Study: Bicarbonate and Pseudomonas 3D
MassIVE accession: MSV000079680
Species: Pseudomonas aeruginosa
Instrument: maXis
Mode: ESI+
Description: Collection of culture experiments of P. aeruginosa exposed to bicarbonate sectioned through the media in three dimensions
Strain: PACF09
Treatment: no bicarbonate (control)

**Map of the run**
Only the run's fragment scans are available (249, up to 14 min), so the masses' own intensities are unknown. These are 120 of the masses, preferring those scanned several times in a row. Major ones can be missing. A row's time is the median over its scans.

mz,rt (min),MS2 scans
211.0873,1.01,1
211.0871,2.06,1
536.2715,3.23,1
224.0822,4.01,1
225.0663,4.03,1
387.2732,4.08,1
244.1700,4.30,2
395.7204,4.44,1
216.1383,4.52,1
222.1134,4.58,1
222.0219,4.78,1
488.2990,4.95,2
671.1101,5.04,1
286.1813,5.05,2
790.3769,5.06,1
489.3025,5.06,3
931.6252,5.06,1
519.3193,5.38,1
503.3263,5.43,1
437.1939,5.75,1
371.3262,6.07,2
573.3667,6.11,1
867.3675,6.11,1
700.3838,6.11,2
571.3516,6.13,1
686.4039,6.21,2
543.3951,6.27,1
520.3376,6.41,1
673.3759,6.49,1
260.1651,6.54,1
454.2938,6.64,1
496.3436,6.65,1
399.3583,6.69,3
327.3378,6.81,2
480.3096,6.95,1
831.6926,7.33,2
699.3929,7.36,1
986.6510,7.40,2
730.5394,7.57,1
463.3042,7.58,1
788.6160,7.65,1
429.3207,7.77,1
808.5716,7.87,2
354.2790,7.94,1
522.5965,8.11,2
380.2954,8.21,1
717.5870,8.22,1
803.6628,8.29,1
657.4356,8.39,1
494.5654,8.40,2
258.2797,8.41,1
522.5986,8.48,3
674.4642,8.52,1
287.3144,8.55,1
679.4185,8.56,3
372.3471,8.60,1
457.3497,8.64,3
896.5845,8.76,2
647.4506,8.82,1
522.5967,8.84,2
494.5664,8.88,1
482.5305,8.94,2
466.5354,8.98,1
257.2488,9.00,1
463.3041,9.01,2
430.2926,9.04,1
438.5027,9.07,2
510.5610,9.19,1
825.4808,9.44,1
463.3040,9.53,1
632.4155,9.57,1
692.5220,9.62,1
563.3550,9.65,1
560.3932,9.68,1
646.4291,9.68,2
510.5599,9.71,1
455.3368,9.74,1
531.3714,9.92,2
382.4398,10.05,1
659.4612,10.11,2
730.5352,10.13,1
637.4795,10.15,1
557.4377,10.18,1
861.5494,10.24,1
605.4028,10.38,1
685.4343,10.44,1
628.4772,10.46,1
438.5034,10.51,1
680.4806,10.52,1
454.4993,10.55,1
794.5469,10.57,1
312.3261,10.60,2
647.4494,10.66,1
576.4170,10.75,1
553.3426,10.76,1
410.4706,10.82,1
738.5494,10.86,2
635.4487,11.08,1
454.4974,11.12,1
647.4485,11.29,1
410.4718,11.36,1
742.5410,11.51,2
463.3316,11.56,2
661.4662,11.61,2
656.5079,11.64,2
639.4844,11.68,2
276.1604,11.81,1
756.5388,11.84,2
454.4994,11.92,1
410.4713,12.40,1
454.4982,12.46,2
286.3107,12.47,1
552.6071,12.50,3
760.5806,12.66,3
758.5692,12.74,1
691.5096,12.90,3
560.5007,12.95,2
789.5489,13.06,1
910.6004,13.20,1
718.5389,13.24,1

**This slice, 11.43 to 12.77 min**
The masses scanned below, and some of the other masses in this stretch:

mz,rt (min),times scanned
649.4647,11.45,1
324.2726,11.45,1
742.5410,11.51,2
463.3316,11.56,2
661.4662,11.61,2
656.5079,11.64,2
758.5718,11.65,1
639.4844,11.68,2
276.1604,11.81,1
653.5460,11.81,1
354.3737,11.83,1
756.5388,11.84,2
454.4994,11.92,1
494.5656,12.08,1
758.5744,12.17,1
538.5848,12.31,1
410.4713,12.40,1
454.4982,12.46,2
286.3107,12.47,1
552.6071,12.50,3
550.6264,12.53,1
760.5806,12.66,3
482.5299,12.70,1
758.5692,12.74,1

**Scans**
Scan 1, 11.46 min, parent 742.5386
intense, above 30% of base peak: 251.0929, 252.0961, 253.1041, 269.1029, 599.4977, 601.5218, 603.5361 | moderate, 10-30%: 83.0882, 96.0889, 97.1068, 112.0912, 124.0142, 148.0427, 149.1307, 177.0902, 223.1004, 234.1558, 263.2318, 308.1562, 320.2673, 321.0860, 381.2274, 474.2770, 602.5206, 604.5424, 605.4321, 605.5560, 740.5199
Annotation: Lipid: PE 36:3 (C41H76NO8P, [M+H]+).
Assigned peaks:
  124.0142 = C6H4O3+•
  177.0902 = C11H13O2+
  223.1004 = C15H13NO+•
  321.0860 = C16H18O5P+
  474.2770 = C24H43O7P+•
  601.5218 = C39H69O4+
  603.5361 = C39H71O4+

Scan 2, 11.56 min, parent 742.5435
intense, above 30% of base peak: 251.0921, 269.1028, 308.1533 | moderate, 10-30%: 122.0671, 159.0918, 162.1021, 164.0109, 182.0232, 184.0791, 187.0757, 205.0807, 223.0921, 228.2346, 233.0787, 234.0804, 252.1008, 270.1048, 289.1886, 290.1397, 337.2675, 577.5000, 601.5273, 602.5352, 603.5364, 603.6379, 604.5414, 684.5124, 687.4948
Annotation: Tentative composition C41H77NO8P+. A better scan would help confirm this. (p = 0.69).
Assigned peaks:
  164.0109 = C4H7NO4P+
  187.0757 = C12H11O2+
  251.0921 = C13H15O5+
  290.1397 = C16H20NO4+
  603.5364 = C39H71O4+
  684.5124 = C39H73O7P+•
  687.4948 = C38H72O8P+

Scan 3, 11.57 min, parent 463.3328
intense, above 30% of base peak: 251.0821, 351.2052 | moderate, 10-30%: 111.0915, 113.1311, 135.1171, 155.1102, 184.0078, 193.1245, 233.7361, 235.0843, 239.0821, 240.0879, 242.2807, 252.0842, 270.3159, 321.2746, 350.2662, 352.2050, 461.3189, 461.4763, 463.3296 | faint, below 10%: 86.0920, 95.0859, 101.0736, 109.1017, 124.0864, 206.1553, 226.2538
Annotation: Likely formula C30H42N2O2 ([M+H]+, ion C30H43N2O2+). (p = 0.78).
Assigned peaks:
  95.0859 = C7H11+
  109.1017 = C8H13+
  111.0915 = C6H11N2+
  113.1311 = C8H17+
  135.1171 = C10H15+
  226.2538 = C15H32N+
  235.0843 = C15H11N2O+
  239.0821 = C14H11N2O2+
  240.0879 = C14H12N2O2+•
  251.0821 = C15H11N2O2+
  351.2052 = C22H27N2O2+
  463.3296 = C30H43N2O2+ precursor
Chance of each structure for C30H42N2O2 [M+H]+:
  1,4-bis(2-ethylhexylamino)anthracene-9,10-dione, CCCCC(CC)CNc1ccc(NCC(CC)CCCC)c2c1C(=O)c1ccccc1C2=O, p=0.29
  1,4-bis(octylamino)anthracene-9,10-dione, CCCCCCCCNc1ccc(NCCCCCCCC)c2c1C(=O)c1ccccc1C2=O, p=0.14
  1-(2-ethylhexylamino)-4-(octylamino)anthracene-9,10-dione, CCCCCCCCNc1ccc(NCC(CC)CCCC)c2c1C(=O)c1ccccc1C2=O, p=0.06
  1,8-bis(6-methylheptylamino)anthracene-9,10-dione, CC(C)CCCCCNc1cccc2c1C(=O)c1c(NCCCCCC(C)C)cccc1C2=O, p=0.06
  1,5-bis(octylamino)anthracene-9,10-dione, CCCCCCCCNc1cccc2c1C(=O)c1cccc(NCCCCCCCC)c1C2=O, p=0.05
  other, p=0.40

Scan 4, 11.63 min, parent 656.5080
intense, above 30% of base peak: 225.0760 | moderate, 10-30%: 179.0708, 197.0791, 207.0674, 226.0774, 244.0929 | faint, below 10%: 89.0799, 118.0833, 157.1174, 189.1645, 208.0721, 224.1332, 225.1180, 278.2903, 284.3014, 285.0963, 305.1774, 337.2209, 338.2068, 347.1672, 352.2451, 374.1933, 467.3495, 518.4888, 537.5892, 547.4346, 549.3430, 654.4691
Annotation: Tentative composition C37H70NO8+. A better scan would help confirm this. (p = 0.77).
Assigned peaks:
  179.0708 = C10H11O3+
  189.1645 = C14H21+
  197.0791 = C10H13O4+
  207.0674 = C14H9NO+•
  225.0760 = C11H13O5+
  244.0929 = C11H16O6+•
  285.0963 = C13H17O7+
  337.2209 = C16H33O7+
  347.1672 = C16H27O8+
  518.4888 = C34H64NO2+
  547.4346 = C34H59O5+

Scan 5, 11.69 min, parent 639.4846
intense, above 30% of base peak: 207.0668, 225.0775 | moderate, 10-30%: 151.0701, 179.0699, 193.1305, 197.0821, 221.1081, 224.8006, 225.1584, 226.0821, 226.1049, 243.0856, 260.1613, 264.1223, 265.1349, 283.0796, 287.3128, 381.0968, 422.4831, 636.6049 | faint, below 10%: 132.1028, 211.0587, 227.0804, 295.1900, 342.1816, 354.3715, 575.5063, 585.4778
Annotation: Tentative composition C37H67O8+. Another ion of the same compound would help confirm this.

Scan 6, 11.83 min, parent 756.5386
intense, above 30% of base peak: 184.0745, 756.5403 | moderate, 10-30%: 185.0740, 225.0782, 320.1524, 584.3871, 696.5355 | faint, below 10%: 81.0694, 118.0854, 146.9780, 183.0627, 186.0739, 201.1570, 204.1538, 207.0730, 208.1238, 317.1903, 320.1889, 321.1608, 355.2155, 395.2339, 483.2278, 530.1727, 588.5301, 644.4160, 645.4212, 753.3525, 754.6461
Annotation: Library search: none. No confident formula. Small ions: 118.0854 C5H12NO2+, 81.0694 C6H9+.

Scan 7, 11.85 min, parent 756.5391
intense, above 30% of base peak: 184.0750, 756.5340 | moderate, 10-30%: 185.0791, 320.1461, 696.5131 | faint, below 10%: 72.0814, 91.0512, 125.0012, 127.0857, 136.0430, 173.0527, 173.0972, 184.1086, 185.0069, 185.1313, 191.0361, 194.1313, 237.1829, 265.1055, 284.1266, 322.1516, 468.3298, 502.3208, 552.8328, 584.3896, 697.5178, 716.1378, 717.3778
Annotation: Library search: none. No confident formula. Mass differences fit C2H4O2 to 696.5131. Small ions: 72.0814 C4H10N+.

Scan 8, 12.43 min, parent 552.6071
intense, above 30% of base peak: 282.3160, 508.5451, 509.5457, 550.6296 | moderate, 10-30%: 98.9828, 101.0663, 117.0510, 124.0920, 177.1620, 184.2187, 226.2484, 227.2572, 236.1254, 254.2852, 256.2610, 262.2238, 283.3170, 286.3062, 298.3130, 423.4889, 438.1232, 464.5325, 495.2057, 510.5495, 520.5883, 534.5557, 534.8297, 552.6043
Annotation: Tentative composition C37H78NO+. A better scan would help confirm this. Some main peaks are unassigned, so the spectrum may be mixed.

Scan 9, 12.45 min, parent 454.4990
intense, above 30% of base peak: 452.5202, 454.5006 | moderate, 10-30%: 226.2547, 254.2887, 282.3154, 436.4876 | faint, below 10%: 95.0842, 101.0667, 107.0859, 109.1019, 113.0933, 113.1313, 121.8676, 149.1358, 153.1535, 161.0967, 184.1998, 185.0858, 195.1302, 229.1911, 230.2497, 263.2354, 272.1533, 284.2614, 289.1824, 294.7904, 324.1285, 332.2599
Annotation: Tentative composition C30H64NO+. A better scan would help confirm this.

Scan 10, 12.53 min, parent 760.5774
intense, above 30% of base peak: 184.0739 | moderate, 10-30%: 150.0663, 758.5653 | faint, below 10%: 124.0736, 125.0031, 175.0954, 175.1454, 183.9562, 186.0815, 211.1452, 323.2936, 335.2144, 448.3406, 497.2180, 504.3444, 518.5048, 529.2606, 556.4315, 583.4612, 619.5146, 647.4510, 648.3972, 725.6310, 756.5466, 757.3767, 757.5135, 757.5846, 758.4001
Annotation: Tentatively the lipid PC 34:2 (C42H80NO8P, [M+H]+). What was isolated is the M+2 isotope of that ion. (p = 0.50)

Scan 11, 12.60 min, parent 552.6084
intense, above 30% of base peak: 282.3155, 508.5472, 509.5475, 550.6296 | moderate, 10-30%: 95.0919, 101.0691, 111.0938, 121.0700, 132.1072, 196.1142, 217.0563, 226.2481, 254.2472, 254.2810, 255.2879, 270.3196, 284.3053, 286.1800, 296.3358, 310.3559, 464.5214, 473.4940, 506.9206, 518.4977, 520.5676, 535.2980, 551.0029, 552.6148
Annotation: Tentative composition C37H78NO+. Some main peaks are unassigned, so the spectrum may be mixed.

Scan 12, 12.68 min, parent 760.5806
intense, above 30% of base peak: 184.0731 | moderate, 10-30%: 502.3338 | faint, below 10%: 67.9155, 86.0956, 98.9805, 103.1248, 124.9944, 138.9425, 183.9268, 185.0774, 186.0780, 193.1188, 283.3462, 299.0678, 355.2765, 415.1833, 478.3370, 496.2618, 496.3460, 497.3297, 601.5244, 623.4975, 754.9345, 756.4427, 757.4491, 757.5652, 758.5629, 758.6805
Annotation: Probably PC 34:1, C42H82NO8P, as [M+H]+. (p = 0.74).
Assigned peaks:
  86.0956 = C5H12N+
  184.0731 = C5H15NO4P+

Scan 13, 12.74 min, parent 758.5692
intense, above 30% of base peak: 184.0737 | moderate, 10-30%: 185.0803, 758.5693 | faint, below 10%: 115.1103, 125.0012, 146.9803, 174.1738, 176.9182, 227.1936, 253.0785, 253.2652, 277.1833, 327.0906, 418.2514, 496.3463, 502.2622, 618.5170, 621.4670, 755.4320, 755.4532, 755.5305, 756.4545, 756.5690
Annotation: Lipid PC 34:2 (C42H80NO8P, [M+H]+); chains and positions are not fixed. (p = 1.00).
Assigned peaks:
  184.0737 = C5H15NO4P+
  185.0803 = C9H13O4+
  618.5170 = C35H73NO5P+
  758.5693 = C42H81NO8P+ precursor

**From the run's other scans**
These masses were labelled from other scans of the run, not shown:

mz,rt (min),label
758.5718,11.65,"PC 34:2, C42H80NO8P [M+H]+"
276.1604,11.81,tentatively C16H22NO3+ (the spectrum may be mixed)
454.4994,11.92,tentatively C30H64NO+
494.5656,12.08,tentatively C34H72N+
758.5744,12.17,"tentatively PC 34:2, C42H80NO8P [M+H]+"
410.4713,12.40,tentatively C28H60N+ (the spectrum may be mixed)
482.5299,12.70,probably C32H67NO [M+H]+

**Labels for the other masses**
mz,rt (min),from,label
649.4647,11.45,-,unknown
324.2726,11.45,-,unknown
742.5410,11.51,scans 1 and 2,"PE 36:3, C41H76NO8P [M+H]+"
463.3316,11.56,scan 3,probably C30H42N2O2 [M+H]+
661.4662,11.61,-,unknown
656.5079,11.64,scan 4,tentatively C37H70NO8+
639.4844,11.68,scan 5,tentatively C37H67O8+
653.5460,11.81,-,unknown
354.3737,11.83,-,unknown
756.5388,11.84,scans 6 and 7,unknown
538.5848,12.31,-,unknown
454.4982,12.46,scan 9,tentatively C30H64NO+
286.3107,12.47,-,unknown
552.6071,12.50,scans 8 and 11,tentatively C37H78NO+ (the spectrum may be mixed)
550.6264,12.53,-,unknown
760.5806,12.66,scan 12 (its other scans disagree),"likely PC 34:1, C42H82NO8P [M+H]+"
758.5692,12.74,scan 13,"PC 34:2, C42H80NO8P [M+H]+"